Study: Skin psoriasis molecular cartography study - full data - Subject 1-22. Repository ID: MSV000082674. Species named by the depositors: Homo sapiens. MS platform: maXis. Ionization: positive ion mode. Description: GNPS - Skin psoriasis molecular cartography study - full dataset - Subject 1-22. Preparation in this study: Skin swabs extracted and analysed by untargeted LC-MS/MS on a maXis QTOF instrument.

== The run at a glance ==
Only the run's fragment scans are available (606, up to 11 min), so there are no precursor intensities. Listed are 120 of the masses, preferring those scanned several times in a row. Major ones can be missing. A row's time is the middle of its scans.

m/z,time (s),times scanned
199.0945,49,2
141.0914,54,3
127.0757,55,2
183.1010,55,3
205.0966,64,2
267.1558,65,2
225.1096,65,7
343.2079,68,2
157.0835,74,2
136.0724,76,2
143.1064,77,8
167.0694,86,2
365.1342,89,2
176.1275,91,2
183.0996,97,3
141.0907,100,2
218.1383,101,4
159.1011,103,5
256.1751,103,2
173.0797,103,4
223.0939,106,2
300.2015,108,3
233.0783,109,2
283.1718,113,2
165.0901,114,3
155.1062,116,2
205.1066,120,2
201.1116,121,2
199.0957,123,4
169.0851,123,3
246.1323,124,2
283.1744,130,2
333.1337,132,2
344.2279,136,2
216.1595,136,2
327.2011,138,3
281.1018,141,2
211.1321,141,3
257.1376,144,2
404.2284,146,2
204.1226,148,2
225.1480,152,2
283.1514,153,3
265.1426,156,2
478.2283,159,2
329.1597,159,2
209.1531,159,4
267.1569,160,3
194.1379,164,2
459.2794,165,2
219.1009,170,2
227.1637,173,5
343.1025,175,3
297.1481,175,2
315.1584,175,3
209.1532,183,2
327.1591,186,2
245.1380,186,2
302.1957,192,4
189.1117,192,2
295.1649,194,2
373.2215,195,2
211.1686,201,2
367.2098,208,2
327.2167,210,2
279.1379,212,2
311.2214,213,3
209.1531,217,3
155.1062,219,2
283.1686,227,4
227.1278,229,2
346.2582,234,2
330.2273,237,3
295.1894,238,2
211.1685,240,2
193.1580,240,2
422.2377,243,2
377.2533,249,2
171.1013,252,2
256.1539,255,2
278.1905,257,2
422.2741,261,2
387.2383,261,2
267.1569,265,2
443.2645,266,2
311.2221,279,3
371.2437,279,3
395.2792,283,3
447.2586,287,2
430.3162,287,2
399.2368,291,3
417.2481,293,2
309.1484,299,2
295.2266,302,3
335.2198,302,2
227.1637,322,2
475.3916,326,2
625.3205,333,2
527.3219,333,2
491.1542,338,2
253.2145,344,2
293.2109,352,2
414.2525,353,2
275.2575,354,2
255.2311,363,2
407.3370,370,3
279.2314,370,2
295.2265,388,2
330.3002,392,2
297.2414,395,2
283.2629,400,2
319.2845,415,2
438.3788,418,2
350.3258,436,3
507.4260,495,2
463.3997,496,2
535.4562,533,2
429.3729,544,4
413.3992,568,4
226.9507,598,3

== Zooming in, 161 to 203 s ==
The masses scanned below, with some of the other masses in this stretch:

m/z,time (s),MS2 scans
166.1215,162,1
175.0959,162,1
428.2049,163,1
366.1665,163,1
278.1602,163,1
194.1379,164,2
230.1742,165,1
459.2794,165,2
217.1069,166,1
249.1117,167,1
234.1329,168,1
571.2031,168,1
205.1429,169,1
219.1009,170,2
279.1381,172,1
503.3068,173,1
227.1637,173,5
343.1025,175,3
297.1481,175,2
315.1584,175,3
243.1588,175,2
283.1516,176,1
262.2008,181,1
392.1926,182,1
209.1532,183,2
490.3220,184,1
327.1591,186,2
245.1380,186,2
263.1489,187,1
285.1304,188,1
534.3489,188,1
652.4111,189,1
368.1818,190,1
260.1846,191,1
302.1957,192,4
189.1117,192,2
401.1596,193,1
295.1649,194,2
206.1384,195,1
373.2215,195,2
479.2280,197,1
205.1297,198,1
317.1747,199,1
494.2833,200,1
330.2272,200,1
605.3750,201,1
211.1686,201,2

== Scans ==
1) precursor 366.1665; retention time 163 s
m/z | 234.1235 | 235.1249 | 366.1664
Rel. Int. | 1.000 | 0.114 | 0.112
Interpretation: Neutral losses: C5H8O4 to 234.1235. Tentative formulas, best first: C17H24N3O6+ 0.33.

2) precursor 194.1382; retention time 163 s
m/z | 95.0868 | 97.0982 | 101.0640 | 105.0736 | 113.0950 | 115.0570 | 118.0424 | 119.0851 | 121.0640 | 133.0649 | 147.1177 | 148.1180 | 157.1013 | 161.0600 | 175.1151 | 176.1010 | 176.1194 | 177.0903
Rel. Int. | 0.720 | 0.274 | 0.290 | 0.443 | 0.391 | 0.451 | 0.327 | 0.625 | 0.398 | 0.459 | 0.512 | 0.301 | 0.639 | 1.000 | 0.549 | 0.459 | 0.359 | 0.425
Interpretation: No annotation.

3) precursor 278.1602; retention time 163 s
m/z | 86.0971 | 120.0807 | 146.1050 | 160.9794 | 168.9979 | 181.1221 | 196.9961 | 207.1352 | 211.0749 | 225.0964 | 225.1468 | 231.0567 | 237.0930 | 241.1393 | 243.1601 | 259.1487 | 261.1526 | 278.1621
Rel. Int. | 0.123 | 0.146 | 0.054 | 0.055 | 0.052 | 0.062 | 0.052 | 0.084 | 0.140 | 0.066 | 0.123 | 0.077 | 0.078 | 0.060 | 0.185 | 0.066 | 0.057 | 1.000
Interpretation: By mass alone: 86.0971 C5H12N+. Often a marker: 86.0971 (leucine or isoleucine immonium); isomers are possible.

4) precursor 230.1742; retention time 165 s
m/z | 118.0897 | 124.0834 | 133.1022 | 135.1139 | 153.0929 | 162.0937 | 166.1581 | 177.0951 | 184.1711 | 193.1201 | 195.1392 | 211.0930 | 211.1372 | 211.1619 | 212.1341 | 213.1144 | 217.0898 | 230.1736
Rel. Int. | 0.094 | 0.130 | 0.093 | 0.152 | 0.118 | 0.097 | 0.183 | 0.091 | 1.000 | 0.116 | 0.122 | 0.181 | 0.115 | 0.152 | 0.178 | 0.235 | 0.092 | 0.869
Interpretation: Composition C12H24NO3+; not identified further.

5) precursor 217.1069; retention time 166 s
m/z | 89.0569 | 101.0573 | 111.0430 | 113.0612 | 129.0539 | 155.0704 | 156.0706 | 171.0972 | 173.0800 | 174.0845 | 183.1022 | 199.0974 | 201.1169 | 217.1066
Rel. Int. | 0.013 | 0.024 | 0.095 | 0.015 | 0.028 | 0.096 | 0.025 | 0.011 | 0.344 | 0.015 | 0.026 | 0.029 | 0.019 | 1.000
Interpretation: Composition C10H17O5+; not identified further. This scan alone may not settle the call. (p = 0.97).
Assigned peaks:
  217.1066 C10H17O5+ (precursor)
  199.0974 C10H15O4+
  173.0800 C8H13O4+
  155.0704 C8H11O3+
  129.0539 C6H9O3+
  111.0430 C6H7O2+

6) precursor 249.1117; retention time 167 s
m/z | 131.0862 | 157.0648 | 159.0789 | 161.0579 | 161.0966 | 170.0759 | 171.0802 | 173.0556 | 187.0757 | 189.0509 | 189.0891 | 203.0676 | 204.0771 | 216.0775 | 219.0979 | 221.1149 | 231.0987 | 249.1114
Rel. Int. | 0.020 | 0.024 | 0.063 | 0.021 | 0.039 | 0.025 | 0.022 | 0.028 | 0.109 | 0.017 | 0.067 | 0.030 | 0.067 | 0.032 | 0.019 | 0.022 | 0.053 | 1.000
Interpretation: Composition C14H17O4+; not identified further. This scan alone may not settle the call.

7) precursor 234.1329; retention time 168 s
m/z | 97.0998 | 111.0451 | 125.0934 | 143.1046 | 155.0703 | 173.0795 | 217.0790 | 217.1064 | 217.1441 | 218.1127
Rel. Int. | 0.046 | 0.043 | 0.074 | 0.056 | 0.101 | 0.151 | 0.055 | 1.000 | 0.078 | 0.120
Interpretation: Tentatively Lactone G (AA-DEG), O=C1CCCCC(=O)OCCOCCO1 (C10H16O5, [M+NH4]+). This scan alone may not settle the call. (p = 0.51).
Ranked candidates for C10H16O5 [M+NH4]+:
  Lactone G (AA-DEG), O=C1CCCCC(=O)OCCOCCO1 51%
  6-O-ethenyl 1-O-(2-hydroxyethyl) hexanedioate, C=COC(=O)CCCCC(=O)OCCO 4%
  6-(2-ethenoxyethoxy)-6-oxohexanoic acid, C=COCCOC(=O)CCCCC(=O)O 3%
  not listed 42%
Assigned peaks:
  217.1064 C10H17O5+
  173.0795 C8H13O4+
  155.0703 C8H11O3+
  111.0451 C6H7O2+

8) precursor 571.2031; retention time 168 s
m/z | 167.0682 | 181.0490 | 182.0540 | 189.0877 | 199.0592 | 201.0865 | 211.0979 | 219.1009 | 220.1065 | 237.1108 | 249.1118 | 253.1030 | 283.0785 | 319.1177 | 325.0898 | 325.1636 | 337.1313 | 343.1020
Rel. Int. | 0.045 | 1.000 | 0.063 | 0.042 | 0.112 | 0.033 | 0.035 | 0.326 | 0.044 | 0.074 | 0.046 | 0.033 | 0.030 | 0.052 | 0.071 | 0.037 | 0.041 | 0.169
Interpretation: Likely formula C26H34O14 ([M+H]+, ion C26H35O14+). (p = 0.83).
Assigned peaks:
  343.1020 C15H19O9+
  325.0898 C15H17O8+
  319.1177 C17H19O6+
  249.1118 C14H17O4+
  237.1108 C13H17O4+
  219.1009 C13H15O3+
  199.0592 C9H11O5+
  181.0490 C9H9O4+

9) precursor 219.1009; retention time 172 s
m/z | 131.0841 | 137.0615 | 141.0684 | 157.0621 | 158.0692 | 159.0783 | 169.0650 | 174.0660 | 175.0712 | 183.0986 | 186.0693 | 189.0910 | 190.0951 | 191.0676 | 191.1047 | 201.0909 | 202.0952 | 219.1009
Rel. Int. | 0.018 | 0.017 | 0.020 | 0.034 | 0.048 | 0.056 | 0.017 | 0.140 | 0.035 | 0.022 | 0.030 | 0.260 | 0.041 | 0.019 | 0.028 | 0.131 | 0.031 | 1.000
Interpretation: Likely formula C13H14O3 ([M+H]+, ion C13H15O3+). This scan alone may not settle the call. (p = 0.77).
Assigned peaks:
  219.1009 C13H15O3+ (precursor)
  201.0909 C13H13O2+
  189.0910 C12H13O2+
  174.0660 C11H10O2+•
  169.0650 C12H9O+

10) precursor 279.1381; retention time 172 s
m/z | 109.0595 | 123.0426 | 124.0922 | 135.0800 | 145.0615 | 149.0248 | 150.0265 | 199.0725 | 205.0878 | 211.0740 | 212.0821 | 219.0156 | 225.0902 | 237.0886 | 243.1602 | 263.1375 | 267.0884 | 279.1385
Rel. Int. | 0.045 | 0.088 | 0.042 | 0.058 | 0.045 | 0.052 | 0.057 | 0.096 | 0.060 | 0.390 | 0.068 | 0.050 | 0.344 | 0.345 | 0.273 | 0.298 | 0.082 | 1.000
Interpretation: Tentative composition C19H19O2+.

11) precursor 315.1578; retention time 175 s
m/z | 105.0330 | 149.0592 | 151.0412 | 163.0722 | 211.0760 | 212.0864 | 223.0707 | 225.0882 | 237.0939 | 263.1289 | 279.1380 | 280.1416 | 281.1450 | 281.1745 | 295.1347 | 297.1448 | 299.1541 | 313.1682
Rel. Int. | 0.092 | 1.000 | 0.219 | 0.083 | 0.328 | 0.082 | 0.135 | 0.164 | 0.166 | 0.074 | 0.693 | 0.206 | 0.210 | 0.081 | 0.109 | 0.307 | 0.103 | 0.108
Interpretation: Likely formula C19H22O4 ([M+H]+, ion C19H23O4+). (p = 0.80).
Assigned peaks:
  279.1380 C19H19O2+
  263.1289 C15H19O4+
  211.0760 C14H11O2+
  149.0592 C9H9O2+
  105.0330 C7H5O+

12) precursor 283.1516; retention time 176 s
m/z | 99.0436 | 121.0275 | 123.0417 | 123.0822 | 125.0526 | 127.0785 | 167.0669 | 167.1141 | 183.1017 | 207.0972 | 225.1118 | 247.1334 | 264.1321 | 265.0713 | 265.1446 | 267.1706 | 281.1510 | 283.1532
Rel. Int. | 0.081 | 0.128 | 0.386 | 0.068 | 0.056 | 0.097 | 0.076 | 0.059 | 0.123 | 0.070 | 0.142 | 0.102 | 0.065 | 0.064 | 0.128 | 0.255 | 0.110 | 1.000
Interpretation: Composition C15H23O5+; not identified further. This scan alone may not settle the call.

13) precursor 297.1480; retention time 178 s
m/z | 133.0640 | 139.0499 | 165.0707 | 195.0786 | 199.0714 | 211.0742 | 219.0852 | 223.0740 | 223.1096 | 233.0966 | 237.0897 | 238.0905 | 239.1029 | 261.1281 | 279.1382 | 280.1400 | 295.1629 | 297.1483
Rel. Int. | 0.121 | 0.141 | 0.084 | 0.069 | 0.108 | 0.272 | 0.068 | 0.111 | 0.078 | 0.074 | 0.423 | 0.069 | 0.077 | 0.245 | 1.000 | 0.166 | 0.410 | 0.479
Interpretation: Comes out with scan 11, and together they fit one molecule, C19H22O4, as [M+H]+ there and [M+H-H2O]+ here. The ion is then C19H21O3+.
Assigned peaks:
  297.1483 C19H21O3+ (precursor)
  279.1382 C19H19O2+
  261.1281 C19H17O+
  237.0897 C16H13O2+
  233.0966 C17H13O+
  223.0740 C15H11O2+
  211.0742 C14H11O2+
  165.0707 C13H9+
  133.0640 C9H9O+

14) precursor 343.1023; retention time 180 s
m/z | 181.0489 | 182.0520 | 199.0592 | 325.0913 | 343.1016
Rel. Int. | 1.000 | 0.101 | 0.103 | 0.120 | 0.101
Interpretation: Tentatively COc1cc(C(=O)OCC2OC(O)C(O)C(O)C2O)cc(OC)c1O or a related isomer (C15H20O10, [M+H-H2O]+). (p = 0.57). Class: Tannins.
Assigned peaks:
  343.1016 C15H19O9+ (precursor)
  325.0913 C15H17O8+
  199.0592 C9H11O5+
  181.0489 C9H9O4+

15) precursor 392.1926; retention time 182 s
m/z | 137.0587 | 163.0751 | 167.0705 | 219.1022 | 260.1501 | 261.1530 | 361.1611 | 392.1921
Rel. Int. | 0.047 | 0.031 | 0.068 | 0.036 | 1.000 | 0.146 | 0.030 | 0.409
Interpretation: Probably not a sample metabolite as such: magnesium adduct ion, MgC16H33N2O5Cl+. (p = 0.54)

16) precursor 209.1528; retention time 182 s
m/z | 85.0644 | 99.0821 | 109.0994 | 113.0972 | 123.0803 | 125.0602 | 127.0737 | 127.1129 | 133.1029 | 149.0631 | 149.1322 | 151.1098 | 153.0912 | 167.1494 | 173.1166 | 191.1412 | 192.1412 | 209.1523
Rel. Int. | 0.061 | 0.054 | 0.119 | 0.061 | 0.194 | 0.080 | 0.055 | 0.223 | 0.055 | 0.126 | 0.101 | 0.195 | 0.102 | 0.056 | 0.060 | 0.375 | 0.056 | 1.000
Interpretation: Composition C13H21O2+; not identified further. This scan alone may not settle the call.

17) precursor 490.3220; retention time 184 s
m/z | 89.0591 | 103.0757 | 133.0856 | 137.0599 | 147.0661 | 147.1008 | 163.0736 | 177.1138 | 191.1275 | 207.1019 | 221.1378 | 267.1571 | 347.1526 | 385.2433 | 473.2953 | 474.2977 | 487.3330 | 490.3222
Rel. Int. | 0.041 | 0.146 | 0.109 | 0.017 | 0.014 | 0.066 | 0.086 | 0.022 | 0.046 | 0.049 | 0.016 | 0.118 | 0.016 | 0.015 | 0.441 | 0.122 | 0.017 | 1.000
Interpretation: Tentatively COCCOCCOCCOCCOCCOCCOCCOCCOCCOCCO (C21H44O11, [M+NH4]+). (p = 0.61). Class: Organooxygen compounds.
Ranked candidates for C21H44O11 [M+NH4]+:
  COCCOCCOCCOCCOCCOCCOCCOCCOCCOCCO 61%
  not listed 39%
Assigned peaks:
  490.3222 C21H48NO11+ (precursor)
  473.2953 C21H45O11+
  267.1571 C15H23O4+
  207.1019 C12H15O3+
  191.1275 C9H19O4+
  147.1008 C7H15O3+
  133.0856 C6H13O3+
  103.0757 C5H11O2+
  89.0591 C4H9O2+

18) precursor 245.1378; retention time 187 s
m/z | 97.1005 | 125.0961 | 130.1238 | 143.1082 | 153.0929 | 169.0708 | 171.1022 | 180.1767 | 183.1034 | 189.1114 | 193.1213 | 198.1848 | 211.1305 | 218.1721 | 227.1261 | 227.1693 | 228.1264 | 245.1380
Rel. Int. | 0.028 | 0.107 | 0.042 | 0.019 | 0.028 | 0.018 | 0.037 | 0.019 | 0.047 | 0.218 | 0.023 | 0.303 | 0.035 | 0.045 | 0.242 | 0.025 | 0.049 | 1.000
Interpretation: Tentative composition C12H21O5+. This scan alone may not settle the call. (p = 0.78).
Assigned peaks:
  245.1380 C12H21O5+ (precursor)
  227.1261 C12H19O4+
  189.1114 C9H17O4+
  171.1022 C9H15O3+
  125.0961 C8H13O+
  97.1005 C7H13+

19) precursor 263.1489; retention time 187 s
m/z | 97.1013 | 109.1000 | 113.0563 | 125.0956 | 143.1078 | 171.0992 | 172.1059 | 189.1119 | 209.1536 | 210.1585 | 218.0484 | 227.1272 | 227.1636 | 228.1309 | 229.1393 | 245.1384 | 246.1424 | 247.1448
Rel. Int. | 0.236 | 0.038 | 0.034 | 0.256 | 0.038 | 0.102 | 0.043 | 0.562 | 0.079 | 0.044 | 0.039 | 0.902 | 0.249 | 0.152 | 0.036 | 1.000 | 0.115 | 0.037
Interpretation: Tentatively the lipid MG 9:1;O2 (C12H22O6, [M+H]+). (p = 0.50).
Assigned peaks:
  245.1384 C12H21O5+
  227.1272 C12H19O4+
  189.1119 C9H17O4+
  125.0956 C8H13O+
  97.1013 C7H13+

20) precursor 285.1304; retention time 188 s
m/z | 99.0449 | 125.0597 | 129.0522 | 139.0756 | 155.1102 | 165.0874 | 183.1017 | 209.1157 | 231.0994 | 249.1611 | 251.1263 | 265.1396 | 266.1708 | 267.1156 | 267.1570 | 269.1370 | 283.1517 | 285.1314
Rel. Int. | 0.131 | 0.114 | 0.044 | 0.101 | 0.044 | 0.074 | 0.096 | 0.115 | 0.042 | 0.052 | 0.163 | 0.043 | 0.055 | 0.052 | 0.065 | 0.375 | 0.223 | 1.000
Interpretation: Appears at about the same time as scan 19, and together they fit one molecule, C12H22O6, as [M+H]+ there and [M+Na]+ here. That would make the ion C12H22NaO6+.

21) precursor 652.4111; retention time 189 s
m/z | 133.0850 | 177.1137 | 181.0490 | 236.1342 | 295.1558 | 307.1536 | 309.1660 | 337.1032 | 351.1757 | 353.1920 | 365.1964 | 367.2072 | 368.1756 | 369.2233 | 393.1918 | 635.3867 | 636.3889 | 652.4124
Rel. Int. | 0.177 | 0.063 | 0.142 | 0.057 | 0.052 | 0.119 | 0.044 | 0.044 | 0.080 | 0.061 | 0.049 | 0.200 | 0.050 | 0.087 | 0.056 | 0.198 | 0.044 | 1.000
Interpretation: Composition C28H62NO15+; not identified further. This scan alone may not settle the call.

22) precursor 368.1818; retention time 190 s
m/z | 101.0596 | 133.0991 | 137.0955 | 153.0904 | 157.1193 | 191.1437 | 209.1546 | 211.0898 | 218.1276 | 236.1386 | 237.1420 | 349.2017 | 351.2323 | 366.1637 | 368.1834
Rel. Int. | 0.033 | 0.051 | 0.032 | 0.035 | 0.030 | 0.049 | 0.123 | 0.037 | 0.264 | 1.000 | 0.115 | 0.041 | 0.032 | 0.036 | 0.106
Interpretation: Likely formula C17H25N3O6 ([M+H]+, ion C17H26N3O6+). (p = 0.87).
Ranked candidates for C17H25N3O6 [M+H]+:
  CCCCCC(O)c1cnc2ccn(C3OC(CO)C(O)C3O)c(=O)n12 (in silico) 15%
  not listed 85%
Assigned peaks:
  368.1834 C17H26N3O6+ (precursor)
  236.1386 C12H18N3O2+
  218.1276 C12H16N3O+
  209.1546 C13H21O2+
  191.1437 C13H19O+

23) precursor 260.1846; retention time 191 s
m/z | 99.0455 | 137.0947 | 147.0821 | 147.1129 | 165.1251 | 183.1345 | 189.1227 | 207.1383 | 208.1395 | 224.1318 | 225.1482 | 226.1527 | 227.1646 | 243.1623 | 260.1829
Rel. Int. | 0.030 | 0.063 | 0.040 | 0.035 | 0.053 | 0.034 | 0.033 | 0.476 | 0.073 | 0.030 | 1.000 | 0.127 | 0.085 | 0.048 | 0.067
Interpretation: Tentative composition C13H26NO4+. This scan alone may not settle the call. (p = 0.78).
Assigned peaks:
  260.1829 C13H26NO4+ (precursor)
  225.1482 C13H21O3+
  207.1383 C13H19O2+

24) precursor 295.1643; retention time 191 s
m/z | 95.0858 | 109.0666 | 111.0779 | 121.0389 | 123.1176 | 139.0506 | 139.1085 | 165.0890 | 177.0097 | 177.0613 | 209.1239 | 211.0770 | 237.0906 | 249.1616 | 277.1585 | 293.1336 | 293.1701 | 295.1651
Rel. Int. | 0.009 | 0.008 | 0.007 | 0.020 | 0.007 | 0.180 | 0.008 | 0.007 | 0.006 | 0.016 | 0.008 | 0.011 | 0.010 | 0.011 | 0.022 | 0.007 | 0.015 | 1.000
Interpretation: Likely formula C15H22N2O4 ([M+H]+, ion C15H23N2O4+). This scan alone may not settle the call. (p = 0.75).
Assigned peaks:
  295.1651 C15H23N2O4+ (precursor)
  139.0506 C6H7N2O2+
  123.1176 C9H15+
  121.0389 C6H5N2O+
  95.0858 C7H11+

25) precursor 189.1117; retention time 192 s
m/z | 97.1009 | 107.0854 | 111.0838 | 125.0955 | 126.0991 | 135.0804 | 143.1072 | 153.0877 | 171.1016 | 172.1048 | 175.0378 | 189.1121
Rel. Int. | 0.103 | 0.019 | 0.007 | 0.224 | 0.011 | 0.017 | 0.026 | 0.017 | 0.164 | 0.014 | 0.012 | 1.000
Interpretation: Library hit: Azelaic acid; C9H16O4; [M+H]+; O=C(O)CCCCCCCC(=O)O.
Assigned peaks:
  189.1121 C9H17O4+ (precursor)
  171.1016 C9H15O3+
  143.1072 C8H15O2+
  135.0804 C9H11O+
  125.0955 C8H13O+
  107.0854 C8H11+
  97.1009 C7H13+

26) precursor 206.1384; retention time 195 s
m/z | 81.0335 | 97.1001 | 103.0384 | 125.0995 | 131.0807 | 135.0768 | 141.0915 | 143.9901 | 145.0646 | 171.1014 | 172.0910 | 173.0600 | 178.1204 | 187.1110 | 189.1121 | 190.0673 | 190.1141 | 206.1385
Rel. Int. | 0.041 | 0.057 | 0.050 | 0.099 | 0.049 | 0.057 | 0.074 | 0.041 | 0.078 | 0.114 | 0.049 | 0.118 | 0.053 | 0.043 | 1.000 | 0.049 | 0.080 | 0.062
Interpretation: Elutes with scan 25, and the two masses fit one molecule, C9H16O4, as [M+H]+ there and [M+NH4]+ here. Likely Azelaic acid, O=C(O)CCCCCCCC(=O)O (C9H16O4, [M+NH4]+). (p = 0.82). Class: Fatty Acyls.
Ranked candidates for C9H16O4 [M+NH4]+:
  Azelaic acid, O=C(O)CCCCCCCC(=O)O 82%
  not listed 18%
Assigned peaks:
  206.1385 C9H20NO4+ (precursor)
  189.1121 C9H17O4+
  171.1014 C9H15O3+
  141.0915 C8H13O2+
  103.0384 C4H7O3+
  97.1001 C7H13+
  81.0335 C5H5O+

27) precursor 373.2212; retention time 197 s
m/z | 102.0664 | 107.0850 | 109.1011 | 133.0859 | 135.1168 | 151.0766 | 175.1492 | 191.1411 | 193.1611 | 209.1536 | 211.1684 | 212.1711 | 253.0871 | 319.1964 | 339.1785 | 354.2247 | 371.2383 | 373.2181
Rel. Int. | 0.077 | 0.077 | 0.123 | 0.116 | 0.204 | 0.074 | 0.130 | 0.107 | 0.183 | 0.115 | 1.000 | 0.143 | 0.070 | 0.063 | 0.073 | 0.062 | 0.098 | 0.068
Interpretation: Likely formula C19H32O7 ([M+H]+, ion C19H33O7+). (p = 0.90).
Assigned peaks:
  373.2181 C19H33O7+ (precursor)
  339.1785 C18H27O6+
  211.1684 C13H23O2+
  209.1536 C13H21O2+
  175.1492 C13H19+
  135.1168 C10H15+
  133.0859 C6H13O3+
  109.1011 C8H13+
  107.0850 C8H11+

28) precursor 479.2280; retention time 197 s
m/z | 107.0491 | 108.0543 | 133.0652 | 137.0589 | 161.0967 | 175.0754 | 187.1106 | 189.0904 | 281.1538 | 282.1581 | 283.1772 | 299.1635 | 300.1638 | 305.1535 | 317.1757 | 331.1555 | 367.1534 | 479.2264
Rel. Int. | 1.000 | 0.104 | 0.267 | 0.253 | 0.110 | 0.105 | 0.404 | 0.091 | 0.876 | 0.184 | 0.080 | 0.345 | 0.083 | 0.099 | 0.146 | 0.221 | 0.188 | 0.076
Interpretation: Tentatively OCC1OC(OC(CCc2ccc(O)cc2)CC(O)CCc2ccc(O)cc2)C(O)C(O)C1O or a related isomer (C25H34O9, [M+H]+). (p = 0.51).
Ranked candidates for C25H34O9 [M+H]+:
  OCC1OC(OC(CCc2ccc(O)cc2)CC(O)CCc2ccc(O)cc2)C(O)C(O)C1O 32%
  OCC1OC(OC(CCc2ccc(O)cc2)C(O)CCCc2ccc(O)cc2)C(O)C(O)C1O 4%
  not listed 64%
Assigned peaks:
  479.2264 C25H35O9+ (precursor)
  367.1534 C22H23O5+
  331.1555 C19H23O5+
  317.1757 C19H25O4+
  299.1635 C19H23O3+
  281.1538 C19H21O2+
  189.0904 C12H13O2+
  187.1106 C13H15O+
  175.0754 C11H11O2+
  161.0967 C11H13O+
  137.0589 C8H9O2+
  133.0652 C9H9O+
  107.0491 C7H7O+

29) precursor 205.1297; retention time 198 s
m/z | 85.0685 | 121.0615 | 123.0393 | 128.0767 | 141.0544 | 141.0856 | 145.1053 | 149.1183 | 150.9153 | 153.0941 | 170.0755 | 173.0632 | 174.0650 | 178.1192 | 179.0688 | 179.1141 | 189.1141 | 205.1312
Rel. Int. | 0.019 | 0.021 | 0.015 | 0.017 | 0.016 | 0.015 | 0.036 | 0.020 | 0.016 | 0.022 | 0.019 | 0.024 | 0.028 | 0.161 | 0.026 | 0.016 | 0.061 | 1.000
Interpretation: Tentative composition C10H18N2NaO+. This scan alone may not settle the call.

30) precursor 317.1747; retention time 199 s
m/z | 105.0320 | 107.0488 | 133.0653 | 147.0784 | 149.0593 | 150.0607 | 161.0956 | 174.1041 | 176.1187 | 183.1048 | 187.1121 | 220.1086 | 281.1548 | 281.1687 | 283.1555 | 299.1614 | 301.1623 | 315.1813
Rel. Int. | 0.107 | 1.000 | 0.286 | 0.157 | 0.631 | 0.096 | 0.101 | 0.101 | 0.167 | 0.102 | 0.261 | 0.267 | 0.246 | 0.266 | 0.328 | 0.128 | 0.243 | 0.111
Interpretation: Likely formula C19H24O4 ([M+H]+, ion C19H25O4+). (p = 0.79).
Assigned peaks:
  281.1548 C19H21O2+
  220.1086 C13H16O3+•
  187.1121 C13H15O+
  176.1187 C12H16O+•
  174.1041 C12H14O+•
  161.0956 C11H13O+
  149.0593 C9H9O2+
  133.0653 C9H9O+
  107.0488 C7H7O+

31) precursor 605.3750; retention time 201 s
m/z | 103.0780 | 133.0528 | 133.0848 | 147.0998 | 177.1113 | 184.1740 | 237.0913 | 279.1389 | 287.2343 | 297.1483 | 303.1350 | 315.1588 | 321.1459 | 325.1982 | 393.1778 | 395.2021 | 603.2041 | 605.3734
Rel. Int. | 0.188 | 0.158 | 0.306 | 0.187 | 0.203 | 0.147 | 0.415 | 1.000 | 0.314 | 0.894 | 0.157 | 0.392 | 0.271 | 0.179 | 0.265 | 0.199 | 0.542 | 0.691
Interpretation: Likely formula C27H56O14 ([M+H]+, ion C27H57O14+). This scan alone may not settle the call. (p = 0.88).
Ranked candidates for C27H56O14 [M+H]+:
  COCCOCCOCCOCCOCCOCCOCCOCCOCCOCCOCCOCCOCCO 43%
  not listed 57%
Assigned peaks:
  605.3734 C27H57O14+ (precursor)
  325.1982 C18H29O5+
  321.1459 C21H21O3+
  315.1588 C19H23O4+
  297.1483 C19H21O3+
  279.1389 C19H19O2+
  237.0913 C16H13O2+
  177.1113 C8H17O4+
  133.0848 C6H13O3+

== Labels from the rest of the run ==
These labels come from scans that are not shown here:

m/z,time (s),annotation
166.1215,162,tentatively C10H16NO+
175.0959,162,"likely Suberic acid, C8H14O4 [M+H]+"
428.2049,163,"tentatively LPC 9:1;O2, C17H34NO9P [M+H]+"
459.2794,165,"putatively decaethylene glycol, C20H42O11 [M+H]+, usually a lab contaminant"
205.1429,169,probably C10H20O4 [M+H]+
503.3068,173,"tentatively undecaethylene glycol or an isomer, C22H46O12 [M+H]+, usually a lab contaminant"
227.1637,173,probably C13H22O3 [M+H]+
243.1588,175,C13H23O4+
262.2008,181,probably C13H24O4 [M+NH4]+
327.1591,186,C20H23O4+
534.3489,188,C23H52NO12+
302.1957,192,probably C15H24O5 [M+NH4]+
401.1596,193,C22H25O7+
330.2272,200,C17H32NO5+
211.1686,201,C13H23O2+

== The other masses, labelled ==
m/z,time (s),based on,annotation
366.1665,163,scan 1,no label
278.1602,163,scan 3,no label
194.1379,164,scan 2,no label
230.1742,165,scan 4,probably C12H24NO3+
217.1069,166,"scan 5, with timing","probably [M+H]+ of the molecule that gives 234.1329 (tentatively Lactone G (AA-DEG)), usually a lab contaminant"
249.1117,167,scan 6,probably C14H17O4+
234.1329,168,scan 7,"tentatively Lactone G (AA-DEG), C10H16O5 [M+NH4]+, usually a lab contaminant"
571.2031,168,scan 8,probably C26H34O14 [M+H]+
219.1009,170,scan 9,probably C13H14O3 [M+H]+
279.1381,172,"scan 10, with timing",probably [M+H-2H2O]+ of the molecule that gives 315.1584 (C19H22O4)
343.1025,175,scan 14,"tentatively COc1cc(C(=O)OCC2OC(O)C(O)C(O)C2O)cc(OC)c1O or an isomer, C15H20O10 [M+H-H2O]+"
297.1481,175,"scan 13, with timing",probably [M+H-H2O]+ of the molecule that gives 315.1584 (C19H22O4)
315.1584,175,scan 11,probably C19H22O4 [M+H]+
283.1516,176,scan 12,probably C15H23O5+
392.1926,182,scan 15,probably a magnesium adduct ion
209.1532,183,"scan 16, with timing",probably [M+H-2H2O]+ of the molecule that gives 262.2008 (C13H24O4)
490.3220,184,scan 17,"tentatively COCCOCCOCCOCCOCCOCCOCCOCCOCCOCCO, C21H44O11 [M+NH4]+, usually a lab contaminant"
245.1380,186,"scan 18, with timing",probably [M+H-H2O]+ of the molecule that gives 263.1489 (tentatively MG 9:1;O2)
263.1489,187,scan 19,"tentatively MG 9:1;O2, C12H22O6 [M+H]+"
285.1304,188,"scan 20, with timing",probably [M+Na]+ of the molecule that gives 263.1489 (tentatively MG 9:1;O2)
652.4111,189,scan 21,probably C28H62NO15+
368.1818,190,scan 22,probably C17H25N3O6 [M+H]+
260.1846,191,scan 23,tentatively C13H26NO4+
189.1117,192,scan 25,"putatively Azelaic acid, C9H16O4 [M+H]+"
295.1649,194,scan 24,probably C15H22N2O4 [M+H]+
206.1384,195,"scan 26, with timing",probably [M+NH4]+ of the molecule that gives 189.1117 (putatively Azelaic acid)
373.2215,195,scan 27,probably C19H32O7 [M+H]+
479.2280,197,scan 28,"tentatively OCC1OC(OC(CCc2ccc(O)cc2)CC(O)CCc2ccc(O)cc2)C(O)C(O)C1O or an isomer, C25H34O9 [M+H]+"
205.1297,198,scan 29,tentatively C10H18N2NaO+
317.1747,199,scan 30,probably C19H24O4 [M+H]+
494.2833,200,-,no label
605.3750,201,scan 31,probably C27H56O14 [M+H]+

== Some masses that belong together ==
- At 168 s, 2 masses probably come from one molecule, tentatively Lactone G (AA-DEG) (C10H16O5), usually a lab contaminant: 234.1329 [M+NH4]+ and 217.1069 [M+H]+.
- At 175 s, 3 masses probably come from one molecule, C19H22O4: 315.1584 [M+H]+, 297.1481 [M+H-H2O]+ and 279.1381 [M+H-2H2O]+.
- At 181 s, 2 masses probably come from one molecule, C13H24O4: 262.2008 [M+NH4]+ and 209.1532 [M+H-2H2O]+.
- At 187 s, 3 masses probably come from one molecule, tentatively MG 9:1;O2 (C12H22O6): 263.1489 [M+H]+, 285.1304 [M+Na]+ and 245.1380 [M+H-H2O]+.
- At 192 s, 2 masses probably come from one molecule, putatively Azelaic acid (C9H16O4): 189.1117 [M+H]+ and 206.1384 [M+NH4]+.